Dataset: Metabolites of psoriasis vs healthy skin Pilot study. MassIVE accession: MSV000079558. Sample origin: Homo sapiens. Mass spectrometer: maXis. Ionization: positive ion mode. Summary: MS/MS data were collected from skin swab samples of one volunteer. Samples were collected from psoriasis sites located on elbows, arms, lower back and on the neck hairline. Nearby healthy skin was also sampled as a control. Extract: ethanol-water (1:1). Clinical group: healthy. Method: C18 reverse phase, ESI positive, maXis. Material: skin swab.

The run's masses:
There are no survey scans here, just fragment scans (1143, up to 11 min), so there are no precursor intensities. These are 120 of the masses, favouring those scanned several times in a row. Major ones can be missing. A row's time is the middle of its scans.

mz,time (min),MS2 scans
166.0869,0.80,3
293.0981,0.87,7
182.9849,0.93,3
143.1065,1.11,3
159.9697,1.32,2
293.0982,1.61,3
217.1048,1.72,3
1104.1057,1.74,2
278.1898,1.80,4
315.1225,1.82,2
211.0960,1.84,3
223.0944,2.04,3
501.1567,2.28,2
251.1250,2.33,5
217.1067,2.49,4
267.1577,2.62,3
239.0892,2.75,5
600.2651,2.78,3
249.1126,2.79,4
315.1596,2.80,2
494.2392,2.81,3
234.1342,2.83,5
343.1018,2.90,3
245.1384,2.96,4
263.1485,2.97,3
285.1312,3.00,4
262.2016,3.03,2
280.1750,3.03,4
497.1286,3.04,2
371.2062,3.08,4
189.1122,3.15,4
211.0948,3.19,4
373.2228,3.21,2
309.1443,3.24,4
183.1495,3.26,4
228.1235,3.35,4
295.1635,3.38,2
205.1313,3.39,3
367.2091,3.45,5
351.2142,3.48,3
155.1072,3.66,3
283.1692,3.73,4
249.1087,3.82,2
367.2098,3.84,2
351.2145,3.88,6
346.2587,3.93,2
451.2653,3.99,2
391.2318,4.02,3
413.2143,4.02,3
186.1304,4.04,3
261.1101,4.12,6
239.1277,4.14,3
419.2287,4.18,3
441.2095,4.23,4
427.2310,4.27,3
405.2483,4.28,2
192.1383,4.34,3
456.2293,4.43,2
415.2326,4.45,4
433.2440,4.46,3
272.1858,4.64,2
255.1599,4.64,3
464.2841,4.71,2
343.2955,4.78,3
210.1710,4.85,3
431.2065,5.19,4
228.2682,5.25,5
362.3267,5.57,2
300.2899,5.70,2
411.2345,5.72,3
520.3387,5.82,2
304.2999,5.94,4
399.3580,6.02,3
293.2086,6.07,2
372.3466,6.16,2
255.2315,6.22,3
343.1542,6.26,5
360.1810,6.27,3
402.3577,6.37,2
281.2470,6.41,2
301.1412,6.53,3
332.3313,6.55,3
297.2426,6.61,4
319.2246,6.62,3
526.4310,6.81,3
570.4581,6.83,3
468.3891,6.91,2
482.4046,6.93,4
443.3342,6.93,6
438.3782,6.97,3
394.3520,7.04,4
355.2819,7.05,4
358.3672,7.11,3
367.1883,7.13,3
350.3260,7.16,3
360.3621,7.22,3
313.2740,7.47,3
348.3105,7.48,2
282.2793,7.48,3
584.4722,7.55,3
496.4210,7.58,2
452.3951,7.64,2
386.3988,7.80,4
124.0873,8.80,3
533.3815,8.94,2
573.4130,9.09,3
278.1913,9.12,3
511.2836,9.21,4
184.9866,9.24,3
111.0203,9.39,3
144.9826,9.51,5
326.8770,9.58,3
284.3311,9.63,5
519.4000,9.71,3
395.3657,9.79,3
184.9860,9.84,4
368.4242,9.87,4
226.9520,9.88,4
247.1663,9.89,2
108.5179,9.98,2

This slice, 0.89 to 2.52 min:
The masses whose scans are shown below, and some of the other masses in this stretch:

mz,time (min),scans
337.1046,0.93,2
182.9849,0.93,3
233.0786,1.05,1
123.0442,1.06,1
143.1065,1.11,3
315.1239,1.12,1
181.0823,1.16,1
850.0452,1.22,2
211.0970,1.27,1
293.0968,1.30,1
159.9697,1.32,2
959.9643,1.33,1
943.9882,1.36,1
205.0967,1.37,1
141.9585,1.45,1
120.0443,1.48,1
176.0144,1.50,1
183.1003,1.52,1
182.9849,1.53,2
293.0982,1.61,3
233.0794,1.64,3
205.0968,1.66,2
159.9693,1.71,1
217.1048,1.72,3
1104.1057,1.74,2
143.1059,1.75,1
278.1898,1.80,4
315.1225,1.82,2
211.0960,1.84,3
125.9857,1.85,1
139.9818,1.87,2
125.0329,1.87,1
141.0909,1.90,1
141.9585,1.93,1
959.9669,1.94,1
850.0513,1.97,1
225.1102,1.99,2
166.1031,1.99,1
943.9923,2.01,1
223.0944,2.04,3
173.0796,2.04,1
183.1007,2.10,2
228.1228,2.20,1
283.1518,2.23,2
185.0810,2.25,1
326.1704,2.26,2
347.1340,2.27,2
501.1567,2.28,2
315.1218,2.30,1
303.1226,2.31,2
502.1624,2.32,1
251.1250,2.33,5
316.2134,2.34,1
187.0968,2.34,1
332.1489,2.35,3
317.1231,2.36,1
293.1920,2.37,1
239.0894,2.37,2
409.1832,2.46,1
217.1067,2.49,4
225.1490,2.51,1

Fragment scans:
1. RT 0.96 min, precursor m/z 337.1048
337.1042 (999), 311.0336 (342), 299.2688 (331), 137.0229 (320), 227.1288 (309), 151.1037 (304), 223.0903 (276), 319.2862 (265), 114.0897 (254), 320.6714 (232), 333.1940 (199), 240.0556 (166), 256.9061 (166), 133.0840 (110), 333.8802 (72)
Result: Ion formula probably C18H18NaO5+. Another ion of the same compound would help confirm this.

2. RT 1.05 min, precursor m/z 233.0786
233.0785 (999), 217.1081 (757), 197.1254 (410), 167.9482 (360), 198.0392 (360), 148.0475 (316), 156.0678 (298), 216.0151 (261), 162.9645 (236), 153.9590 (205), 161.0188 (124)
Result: Ion formula probably C11H14NaO4+. Another ion of the same compound would help confirm this. Some main peaks are unassigned, so the spectrum may be mixed.

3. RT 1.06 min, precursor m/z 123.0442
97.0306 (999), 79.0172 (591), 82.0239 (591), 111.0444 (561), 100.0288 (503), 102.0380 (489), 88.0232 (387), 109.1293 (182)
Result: Ion formula probably C7H7O2+. This spectrum alone may not be enough to confirm it. Some main peaks are unassigned, so the spectrum may be mixed.

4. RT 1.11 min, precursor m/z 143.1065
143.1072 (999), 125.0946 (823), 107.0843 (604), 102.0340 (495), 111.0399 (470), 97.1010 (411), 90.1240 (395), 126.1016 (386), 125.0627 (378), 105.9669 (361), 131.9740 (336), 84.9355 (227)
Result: Neutral losses: H2O to 125.0946, 2 H2O to 107.0843, CH2O2 to 97.1010. Ion formula probably C8H15O2+.

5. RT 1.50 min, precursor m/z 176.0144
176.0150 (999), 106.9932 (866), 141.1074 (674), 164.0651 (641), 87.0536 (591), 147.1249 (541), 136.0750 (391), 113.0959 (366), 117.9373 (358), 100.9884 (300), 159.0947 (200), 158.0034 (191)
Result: Neutral losses: H2O to 158.0034.

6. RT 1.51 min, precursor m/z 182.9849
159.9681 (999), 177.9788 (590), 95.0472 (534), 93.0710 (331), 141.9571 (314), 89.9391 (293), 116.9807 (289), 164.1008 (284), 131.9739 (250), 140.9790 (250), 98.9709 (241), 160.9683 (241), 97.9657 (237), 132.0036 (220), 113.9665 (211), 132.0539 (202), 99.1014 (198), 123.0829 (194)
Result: Likely inorganic or metal-containing ion. (p = 0.65)

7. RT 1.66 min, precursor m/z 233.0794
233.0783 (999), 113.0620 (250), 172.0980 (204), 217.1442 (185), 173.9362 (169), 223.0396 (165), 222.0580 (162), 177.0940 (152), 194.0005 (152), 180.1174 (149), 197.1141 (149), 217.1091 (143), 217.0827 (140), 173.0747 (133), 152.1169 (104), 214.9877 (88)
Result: Ion formula probably C11H14NaO4+. Another ion of the same compound would help confirm this. Some main peaks are unassigned, so the spectrum may be mixed.

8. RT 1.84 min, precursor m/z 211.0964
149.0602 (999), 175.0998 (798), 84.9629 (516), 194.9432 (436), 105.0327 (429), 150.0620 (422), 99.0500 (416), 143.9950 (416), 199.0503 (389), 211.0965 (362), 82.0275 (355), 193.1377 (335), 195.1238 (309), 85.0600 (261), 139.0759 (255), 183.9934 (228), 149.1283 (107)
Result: Assigned product ions: 149.0602 C9H9O2+, 105.0327 C7H5O+. Ion formula probably C11H15O4+. Some main peaks are unassigned, so the spectrum may be mixed.

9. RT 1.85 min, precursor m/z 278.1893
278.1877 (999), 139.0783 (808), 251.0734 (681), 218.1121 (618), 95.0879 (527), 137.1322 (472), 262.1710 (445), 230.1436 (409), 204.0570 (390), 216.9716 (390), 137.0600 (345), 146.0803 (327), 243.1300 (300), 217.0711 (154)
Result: Small ions: 137.1322 C10H17+.

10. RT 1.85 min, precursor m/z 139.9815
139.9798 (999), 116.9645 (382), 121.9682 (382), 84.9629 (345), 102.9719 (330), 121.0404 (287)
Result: Likely inorganic or metal-containing ion. (p = 0.65)

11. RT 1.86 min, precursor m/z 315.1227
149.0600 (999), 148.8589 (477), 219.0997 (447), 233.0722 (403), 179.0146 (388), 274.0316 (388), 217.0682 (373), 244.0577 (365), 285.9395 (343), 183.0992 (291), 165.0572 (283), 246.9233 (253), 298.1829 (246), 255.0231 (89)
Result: Ion formula probably C18H19O5+. Another ion of the same compound would help confirm this. Some main peaks are unassigned, so the spectrum may be mixed.

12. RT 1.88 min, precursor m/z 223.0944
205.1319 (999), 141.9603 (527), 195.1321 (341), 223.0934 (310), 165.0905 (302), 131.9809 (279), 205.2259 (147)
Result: Ion formula probably C10H16NaO4+. Another ion of the same compound would help confirm this. Some main peaks are unassigned, so the spectrum may be mixed.

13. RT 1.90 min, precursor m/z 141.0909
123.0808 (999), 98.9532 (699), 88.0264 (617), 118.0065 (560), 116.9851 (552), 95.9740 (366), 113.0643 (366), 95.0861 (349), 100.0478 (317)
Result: Neutral losses: H2O to 123.0808, CH2O2 to 95.0861. Ion formula probably C8H13O2+.

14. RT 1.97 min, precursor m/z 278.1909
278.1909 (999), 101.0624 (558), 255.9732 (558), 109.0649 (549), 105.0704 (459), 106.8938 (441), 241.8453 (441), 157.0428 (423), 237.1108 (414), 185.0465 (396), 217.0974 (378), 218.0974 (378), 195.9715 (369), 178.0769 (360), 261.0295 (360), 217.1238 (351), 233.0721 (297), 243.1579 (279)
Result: Small ions: 105.0704 C8H9+.

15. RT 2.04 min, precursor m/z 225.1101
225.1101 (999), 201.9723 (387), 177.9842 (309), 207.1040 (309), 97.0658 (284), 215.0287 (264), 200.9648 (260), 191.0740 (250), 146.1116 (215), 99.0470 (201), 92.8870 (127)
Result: Ion formula probably C10H18NaO4+. This spectrum alone may not be enough to confirm it. Some main peaks are unassigned, so the spectrum may be mixed.

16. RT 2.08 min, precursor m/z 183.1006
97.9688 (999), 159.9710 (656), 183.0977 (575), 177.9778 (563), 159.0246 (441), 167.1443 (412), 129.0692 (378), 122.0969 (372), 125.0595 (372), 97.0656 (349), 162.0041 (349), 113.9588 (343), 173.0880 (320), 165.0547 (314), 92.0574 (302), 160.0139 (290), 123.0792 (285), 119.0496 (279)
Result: Neutral losses: 3 H2O to 129.0692, C2H4O2 to 123.0792. Small ions: 125.0595 C7H9O2+, 122.0969 C8H12N+.

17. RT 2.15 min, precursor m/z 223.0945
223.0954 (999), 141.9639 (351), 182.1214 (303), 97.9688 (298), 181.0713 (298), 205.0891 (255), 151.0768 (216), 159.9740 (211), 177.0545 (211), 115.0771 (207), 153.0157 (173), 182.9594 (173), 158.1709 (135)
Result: The ion is C10H16NaO4+. Another ion of the same compound would help confirm this. Some main peaks are unassigned, so the spectrum may be mixed.

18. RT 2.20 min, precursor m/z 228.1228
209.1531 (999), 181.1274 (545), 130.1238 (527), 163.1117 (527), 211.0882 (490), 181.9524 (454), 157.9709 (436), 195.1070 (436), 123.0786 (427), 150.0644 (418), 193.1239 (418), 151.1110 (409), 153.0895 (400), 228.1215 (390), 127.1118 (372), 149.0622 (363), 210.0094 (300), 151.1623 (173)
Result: Neutral losses: C2H5NO2 to 153.0895. Small ions: 163.1117 C11H15O+, 127.1118 C8H15O+.

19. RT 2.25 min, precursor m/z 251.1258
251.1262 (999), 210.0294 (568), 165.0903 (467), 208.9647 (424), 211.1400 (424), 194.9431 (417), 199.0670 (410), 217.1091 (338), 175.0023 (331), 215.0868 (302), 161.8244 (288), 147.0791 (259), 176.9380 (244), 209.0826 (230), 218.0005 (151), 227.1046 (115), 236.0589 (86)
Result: Ion formula probably C12H20NaO4+. This scan alone may not settle the call. Some main peaks are unassigned, so the spectrum may be mixed.

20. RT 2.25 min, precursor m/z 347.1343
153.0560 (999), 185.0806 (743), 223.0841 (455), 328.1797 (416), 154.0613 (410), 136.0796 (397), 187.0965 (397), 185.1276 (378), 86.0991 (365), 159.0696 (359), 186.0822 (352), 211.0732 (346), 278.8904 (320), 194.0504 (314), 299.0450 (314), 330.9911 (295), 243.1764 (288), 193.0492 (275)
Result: Neutral losses: C6H10O5 to 185.0806. The ion is C15H23O9+. This scan alone may not settle the call. Some main peaks are unassigned, so the spectrum may be mixed.

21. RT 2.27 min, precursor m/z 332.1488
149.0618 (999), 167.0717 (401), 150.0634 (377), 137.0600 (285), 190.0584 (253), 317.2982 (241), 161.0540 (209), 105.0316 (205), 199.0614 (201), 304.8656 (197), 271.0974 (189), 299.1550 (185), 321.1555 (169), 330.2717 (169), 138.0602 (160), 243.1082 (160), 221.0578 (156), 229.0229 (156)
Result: Ion formula probably C18H22NO5+. This scan alone may not settle the call. Some main peaks are unassigned, so the spectrum may be mixed.

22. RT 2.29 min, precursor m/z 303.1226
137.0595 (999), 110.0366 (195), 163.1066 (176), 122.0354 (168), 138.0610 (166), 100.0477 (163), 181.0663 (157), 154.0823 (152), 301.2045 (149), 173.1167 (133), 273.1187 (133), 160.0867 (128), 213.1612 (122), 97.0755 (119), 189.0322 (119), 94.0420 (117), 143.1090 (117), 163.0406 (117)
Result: C17H19O5+; most likely C17H18O5 as [M+H]+. No structure assigned.

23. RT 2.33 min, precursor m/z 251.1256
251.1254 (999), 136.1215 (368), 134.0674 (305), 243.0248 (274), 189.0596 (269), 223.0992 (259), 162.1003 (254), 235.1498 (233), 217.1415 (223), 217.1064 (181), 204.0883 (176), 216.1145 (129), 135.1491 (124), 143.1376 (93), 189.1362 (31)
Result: Ion formula probably C12H20NaO4+. This scan alone may not settle the call. Some main peaks are unassigned, so the spectrum may be mixed.

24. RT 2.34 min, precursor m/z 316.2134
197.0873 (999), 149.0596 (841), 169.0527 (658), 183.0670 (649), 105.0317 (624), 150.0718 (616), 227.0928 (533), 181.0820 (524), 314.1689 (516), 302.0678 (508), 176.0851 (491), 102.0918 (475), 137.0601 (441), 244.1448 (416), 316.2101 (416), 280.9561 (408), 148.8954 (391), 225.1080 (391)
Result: Small ions: 102.0918 C5H12NO+.

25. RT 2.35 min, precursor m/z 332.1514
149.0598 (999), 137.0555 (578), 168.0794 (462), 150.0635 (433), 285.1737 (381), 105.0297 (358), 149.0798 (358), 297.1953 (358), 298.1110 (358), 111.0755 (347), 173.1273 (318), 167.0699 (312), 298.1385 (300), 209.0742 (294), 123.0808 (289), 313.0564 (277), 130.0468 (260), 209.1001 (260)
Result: Ion formula probably C18H22NO5+. This scan alone may not settle the call. Some main peaks are unassigned, so the spectrum may be mixed.

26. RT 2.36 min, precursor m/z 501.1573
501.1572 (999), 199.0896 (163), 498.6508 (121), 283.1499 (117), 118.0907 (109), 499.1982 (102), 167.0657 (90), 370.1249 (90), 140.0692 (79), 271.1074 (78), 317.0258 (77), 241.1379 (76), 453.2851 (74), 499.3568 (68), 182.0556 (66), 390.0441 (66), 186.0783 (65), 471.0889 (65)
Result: The ion is C20H30NaO13+. Another ion of the same compound would help confirm this.

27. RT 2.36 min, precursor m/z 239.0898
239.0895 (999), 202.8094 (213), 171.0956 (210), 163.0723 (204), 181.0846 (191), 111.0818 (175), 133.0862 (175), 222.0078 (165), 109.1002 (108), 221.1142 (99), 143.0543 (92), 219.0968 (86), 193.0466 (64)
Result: Neutral losses: C2H6O to 193.0466. Ion formula probably C10H16NaO5+. Another ion of the same compound would help confirm this.

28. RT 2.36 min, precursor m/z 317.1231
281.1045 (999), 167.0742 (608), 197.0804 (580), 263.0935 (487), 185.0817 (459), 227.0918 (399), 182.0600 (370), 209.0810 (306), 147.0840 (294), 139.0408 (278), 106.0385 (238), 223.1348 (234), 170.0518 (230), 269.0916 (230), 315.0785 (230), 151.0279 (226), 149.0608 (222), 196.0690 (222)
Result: Ion formula probably C14H21O8+. Some main peaks are unassigned, so the spectrum may be mixed.

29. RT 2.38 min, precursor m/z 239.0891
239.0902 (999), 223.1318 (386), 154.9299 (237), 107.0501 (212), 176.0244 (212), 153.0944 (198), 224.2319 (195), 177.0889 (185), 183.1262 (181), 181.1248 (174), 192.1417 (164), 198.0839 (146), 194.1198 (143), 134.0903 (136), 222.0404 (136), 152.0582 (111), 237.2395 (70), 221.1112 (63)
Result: Ion formula probably C10H16NaO5+. Another ion of the same compound would help confirm this. Some main peaks are unassigned, so the spectrum may be mixed.

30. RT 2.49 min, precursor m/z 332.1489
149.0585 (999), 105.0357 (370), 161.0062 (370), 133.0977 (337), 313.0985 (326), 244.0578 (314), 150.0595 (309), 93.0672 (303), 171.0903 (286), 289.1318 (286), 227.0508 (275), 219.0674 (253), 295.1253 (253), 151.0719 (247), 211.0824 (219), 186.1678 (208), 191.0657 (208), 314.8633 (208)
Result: Ion formula probably C18H22NO5+. This scan alone may not settle the call. Some main peaks are unassigned, so the spectrum may be mixed.

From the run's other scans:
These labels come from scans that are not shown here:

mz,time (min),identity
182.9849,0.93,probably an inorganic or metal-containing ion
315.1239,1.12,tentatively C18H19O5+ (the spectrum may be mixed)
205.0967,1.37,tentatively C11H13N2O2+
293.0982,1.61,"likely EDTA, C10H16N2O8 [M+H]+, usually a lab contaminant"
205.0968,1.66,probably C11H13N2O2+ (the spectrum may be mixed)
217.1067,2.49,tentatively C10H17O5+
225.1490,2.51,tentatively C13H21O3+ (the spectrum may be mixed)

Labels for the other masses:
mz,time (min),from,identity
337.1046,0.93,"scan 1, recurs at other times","tentatively C18H18NaO5+ (perhaps background, or a peak's tail)"
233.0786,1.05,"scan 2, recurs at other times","tentatively C11H14NaO4+ (the spectrum may be mixed) (perhaps background, or a peak's tail)"
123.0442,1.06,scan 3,tentatively C7H7O2+ (the spectrum may be mixed)
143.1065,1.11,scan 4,tentatively C8H15O2+
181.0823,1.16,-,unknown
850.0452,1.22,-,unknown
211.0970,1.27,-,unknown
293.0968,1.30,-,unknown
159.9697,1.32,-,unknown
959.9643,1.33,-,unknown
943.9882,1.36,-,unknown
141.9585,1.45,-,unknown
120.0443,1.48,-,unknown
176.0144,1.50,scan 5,unknown
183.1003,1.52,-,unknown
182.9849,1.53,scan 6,probably an inorganic or metal-containing ion
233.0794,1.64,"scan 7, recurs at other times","tentatively C11H14NaO4+ (the spectrum may be mixed) (perhaps background, or a peak's tail)"
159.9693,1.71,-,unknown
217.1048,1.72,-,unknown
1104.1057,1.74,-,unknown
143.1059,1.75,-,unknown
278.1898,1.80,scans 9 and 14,unknown
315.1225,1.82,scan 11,tentatively C18H19O5+ (the spectrum may be mixed)
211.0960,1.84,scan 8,tentatively C11H15O4+ (the spectrum may be mixed)
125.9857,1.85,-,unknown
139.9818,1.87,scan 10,probably an inorganic or metal-containing ion
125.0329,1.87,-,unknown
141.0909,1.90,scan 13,tentatively C8H13O2+
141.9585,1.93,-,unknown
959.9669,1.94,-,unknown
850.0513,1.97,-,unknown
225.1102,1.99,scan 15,tentatively C10H18NaO4+ (the spectrum may be mixed)
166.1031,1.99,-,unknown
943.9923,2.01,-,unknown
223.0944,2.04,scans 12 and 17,tentatively C10H16NaO4+ (the spectrum may be mixed)
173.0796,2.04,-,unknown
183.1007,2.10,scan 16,unknown
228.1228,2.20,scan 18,unknown
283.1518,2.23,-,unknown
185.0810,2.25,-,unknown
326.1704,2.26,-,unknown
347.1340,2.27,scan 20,probably C15H23O9+ (the spectrum may be mixed)
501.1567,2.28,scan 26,probably C20H30NaO13+
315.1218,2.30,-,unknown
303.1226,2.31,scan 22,probably C17H18O5 [M+H]+
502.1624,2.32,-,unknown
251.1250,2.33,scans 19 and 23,tentatively C12H20NaO4+ (the spectrum may be mixed)
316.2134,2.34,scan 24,unknown
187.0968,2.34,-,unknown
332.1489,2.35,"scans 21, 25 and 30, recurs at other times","tentatively C18H22NO5+ (the spectrum may be mixed) (perhaps background, or a peak's tail)"
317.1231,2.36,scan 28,tentatively C14H21O8+ (the spectrum may be mixed)
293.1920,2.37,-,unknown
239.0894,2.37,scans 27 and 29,tentatively C10H16NaO5+
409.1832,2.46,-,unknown